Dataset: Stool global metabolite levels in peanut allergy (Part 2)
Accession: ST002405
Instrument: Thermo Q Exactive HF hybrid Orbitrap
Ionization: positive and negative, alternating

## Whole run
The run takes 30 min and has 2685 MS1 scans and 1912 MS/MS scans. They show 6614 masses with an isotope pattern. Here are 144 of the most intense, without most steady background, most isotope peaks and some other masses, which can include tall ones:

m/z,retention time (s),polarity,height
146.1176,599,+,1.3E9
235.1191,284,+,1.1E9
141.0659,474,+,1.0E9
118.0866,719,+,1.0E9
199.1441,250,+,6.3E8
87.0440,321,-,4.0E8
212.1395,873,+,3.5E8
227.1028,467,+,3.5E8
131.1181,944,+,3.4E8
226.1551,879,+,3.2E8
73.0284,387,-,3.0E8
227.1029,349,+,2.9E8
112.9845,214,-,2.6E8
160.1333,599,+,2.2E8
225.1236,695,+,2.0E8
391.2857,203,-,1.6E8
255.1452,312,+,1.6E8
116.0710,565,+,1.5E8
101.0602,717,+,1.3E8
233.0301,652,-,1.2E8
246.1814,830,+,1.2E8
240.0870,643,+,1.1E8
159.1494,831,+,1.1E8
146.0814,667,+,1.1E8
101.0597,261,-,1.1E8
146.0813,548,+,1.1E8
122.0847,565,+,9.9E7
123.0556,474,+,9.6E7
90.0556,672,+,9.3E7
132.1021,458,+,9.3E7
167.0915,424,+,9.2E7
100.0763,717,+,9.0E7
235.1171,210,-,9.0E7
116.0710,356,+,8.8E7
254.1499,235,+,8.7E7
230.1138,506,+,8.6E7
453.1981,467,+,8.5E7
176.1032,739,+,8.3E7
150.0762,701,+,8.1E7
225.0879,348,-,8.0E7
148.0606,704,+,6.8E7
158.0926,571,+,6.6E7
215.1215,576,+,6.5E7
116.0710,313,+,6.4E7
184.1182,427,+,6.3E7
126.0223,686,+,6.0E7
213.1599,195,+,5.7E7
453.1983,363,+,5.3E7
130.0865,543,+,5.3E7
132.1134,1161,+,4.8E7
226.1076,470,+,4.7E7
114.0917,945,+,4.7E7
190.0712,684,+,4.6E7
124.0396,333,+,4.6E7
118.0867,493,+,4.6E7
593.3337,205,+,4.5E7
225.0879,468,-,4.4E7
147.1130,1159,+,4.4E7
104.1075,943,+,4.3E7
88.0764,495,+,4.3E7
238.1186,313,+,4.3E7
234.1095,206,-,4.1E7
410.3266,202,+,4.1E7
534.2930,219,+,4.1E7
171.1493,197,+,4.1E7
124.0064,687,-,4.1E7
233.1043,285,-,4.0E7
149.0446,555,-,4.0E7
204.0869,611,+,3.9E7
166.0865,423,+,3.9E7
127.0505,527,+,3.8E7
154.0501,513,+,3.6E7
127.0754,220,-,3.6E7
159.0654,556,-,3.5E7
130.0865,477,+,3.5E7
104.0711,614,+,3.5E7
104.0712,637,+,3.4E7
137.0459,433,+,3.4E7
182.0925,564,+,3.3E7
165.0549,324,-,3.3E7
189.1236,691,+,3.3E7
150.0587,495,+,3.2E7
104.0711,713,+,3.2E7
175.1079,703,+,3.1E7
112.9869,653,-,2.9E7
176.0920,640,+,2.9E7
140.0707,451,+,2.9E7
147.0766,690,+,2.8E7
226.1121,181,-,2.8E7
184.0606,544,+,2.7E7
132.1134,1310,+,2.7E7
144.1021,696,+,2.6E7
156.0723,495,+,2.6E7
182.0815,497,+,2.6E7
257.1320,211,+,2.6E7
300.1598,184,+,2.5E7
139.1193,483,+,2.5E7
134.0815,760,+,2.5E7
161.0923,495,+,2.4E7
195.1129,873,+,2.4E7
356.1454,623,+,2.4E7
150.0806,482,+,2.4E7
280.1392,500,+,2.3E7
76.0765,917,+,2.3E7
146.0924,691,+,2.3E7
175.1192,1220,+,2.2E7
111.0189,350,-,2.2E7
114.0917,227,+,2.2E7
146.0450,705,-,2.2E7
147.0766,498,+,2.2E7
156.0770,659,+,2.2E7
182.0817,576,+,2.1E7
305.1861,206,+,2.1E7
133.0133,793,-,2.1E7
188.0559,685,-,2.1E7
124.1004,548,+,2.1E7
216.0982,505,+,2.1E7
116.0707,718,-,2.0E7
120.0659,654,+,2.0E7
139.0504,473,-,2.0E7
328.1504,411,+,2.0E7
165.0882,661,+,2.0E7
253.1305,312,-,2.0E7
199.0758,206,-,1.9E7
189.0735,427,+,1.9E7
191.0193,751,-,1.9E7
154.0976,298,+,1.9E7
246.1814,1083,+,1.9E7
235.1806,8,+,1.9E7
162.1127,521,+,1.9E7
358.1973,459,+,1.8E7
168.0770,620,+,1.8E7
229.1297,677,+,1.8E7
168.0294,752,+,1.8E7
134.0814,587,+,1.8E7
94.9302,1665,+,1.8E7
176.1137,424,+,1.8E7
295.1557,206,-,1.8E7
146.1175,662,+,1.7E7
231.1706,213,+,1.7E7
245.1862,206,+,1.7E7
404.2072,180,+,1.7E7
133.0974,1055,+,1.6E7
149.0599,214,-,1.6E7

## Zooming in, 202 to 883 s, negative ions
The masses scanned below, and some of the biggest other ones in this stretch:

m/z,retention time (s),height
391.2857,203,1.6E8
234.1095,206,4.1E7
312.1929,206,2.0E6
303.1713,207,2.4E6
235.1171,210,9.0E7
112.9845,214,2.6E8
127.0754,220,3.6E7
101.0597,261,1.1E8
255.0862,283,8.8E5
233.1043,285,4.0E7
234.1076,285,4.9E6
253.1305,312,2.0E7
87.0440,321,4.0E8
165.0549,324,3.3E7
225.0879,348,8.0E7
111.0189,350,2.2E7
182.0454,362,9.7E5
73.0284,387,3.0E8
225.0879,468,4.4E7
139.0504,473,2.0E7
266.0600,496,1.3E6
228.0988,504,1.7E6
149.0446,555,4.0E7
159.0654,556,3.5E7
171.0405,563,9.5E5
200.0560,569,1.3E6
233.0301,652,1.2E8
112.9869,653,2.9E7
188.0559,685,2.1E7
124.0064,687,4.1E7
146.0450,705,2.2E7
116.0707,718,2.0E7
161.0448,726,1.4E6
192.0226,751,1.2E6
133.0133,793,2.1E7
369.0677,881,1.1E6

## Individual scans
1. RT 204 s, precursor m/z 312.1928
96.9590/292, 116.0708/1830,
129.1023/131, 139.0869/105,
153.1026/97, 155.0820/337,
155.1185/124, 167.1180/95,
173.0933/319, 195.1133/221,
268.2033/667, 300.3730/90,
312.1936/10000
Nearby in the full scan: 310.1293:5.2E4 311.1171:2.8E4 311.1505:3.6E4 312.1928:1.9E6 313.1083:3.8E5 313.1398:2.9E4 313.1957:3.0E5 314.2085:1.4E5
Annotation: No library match. No formula scored well. Losses from the precursor: CO2 to 268.2033. Small ions: 173.0933 C7H13N2O3-.

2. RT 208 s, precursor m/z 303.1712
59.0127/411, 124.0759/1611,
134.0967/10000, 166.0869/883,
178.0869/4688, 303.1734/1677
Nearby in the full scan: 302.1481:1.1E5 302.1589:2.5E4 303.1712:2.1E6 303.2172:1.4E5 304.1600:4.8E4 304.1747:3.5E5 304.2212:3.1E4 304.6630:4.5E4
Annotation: Ion formula probably C17H23N2O3-. This ion alone may not settle the call.

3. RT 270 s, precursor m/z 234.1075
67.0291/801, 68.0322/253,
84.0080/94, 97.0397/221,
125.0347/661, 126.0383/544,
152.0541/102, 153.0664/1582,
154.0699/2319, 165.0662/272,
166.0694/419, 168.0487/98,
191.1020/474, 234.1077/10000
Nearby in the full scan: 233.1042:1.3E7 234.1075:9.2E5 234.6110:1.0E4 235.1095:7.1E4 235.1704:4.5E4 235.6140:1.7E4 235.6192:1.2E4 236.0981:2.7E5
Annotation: Ion formula probably C11H13N4O2-. What was isolated is the M+1 isotope of that ion.

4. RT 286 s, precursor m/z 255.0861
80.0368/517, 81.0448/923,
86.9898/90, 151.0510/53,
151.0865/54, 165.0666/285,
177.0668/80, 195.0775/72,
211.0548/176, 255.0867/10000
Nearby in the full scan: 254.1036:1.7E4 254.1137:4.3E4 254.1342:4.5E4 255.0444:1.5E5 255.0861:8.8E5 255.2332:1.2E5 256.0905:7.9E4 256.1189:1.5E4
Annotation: Ion formula C11H12N4NaO2-; adduct and structure open. This ion alone may not settle the call.

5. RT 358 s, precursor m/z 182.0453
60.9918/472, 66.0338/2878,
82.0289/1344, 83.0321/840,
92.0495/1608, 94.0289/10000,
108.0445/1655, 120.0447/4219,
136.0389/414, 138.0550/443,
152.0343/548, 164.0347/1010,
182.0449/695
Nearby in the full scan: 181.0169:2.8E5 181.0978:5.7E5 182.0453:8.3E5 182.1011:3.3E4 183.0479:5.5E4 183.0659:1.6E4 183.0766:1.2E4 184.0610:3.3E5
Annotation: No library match. No formula scored well. Losses from the precursor: H2O to 164.0347, C2H2O3 to 108.0445.

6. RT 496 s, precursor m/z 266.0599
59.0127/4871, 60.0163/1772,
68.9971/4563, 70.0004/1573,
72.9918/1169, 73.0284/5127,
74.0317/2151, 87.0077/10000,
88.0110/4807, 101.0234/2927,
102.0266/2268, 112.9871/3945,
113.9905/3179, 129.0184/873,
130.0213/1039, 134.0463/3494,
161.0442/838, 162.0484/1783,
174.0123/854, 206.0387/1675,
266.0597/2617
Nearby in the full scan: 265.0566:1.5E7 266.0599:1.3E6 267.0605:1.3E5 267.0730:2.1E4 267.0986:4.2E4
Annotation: Ion formula probably C9H13O9-. What was isolated is the M+1 isotope of that ion.

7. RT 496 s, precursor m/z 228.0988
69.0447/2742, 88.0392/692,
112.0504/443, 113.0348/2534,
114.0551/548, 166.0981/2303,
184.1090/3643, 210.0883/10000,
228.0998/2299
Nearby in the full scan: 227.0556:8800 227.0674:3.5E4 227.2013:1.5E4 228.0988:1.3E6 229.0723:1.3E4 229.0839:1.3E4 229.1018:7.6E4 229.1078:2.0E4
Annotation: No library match. Formula candidates: C9H14N3O4- 0.87. Top candidate: [M-H]- of C9H15N3O4. If C9H14N3O4-: assigned product ions: 210.0883 C9H12N3O3-, 184.1090 C8H14N3O2-, 166.0981 C8H12N3O-. Losses from the precursor: H2O to 210.0883, CO2 to 184.1090.

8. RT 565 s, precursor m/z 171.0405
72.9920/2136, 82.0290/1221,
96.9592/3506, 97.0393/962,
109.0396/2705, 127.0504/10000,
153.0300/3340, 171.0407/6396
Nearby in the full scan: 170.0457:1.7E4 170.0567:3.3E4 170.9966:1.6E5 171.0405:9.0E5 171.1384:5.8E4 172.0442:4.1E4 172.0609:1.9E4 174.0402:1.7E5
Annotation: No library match. No formula scored well. Losses from the precursor: H2O to 153.0300, CO2 to 127.0504.

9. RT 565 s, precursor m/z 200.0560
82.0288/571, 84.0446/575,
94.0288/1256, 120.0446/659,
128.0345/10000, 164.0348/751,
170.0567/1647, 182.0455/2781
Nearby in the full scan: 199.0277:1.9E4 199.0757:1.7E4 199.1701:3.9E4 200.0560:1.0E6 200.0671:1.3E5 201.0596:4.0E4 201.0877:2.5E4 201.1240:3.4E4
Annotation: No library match. No formula scored well. Losses from the precursor: H2O to 182.0455. Small ions: 170.0567 C6H8N3O3-.

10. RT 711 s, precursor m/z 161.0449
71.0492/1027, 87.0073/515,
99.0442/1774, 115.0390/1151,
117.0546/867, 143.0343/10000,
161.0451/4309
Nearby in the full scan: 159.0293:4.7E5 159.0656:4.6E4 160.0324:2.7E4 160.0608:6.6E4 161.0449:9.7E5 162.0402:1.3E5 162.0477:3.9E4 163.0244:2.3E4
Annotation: Ion formula probably C6H9O5-. This spectrum alone may not be enough to confirm it.

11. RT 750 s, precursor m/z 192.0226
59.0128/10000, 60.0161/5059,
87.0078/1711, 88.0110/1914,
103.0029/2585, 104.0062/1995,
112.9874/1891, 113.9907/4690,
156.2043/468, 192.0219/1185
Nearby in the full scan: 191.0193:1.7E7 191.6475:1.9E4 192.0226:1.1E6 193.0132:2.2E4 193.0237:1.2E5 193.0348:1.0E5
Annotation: Ion formula probably C6H7O7-. What was isolated is the M+1 isotope of that ion.

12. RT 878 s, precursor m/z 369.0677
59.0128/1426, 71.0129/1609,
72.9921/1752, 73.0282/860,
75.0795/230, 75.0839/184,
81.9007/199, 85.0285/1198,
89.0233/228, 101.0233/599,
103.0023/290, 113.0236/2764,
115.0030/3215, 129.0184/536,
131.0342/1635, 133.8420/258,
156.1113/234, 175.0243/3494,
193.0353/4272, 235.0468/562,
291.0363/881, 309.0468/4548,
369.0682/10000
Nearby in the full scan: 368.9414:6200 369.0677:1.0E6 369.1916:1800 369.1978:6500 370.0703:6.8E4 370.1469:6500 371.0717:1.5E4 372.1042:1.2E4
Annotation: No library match. No formula scored well. Losses from the precursor: C2H4O2 to 309.0468, C6H8O6 to 193.0353.

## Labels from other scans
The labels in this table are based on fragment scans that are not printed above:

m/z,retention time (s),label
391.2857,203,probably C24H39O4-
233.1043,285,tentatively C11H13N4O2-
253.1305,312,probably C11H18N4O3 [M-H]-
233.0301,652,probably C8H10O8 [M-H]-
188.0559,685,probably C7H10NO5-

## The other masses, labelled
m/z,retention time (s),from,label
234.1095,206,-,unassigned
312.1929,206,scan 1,unassigned
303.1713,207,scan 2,tentatively C17H23N2O3-
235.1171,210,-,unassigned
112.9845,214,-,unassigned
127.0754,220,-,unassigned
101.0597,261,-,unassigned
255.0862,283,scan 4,probably C11H12N4NaO2-
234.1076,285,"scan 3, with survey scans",probably an isotope peak of 233.1043
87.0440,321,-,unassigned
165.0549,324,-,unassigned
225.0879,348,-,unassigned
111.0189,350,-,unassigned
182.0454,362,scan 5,unassigned
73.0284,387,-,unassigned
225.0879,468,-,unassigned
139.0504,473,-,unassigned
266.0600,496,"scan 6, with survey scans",probably an isotope peak of 265.0567
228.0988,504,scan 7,unassigned
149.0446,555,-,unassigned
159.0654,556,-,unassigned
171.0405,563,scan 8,unassigned
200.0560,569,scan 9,unassigned
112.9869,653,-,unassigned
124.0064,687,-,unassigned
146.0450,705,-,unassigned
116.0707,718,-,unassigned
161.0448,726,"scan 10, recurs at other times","tentatively C6H9O5- (perhaps background, or a peak's tail)"
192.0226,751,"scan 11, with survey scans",probably an isotope peak of 191.0193
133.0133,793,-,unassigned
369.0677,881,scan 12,unassigned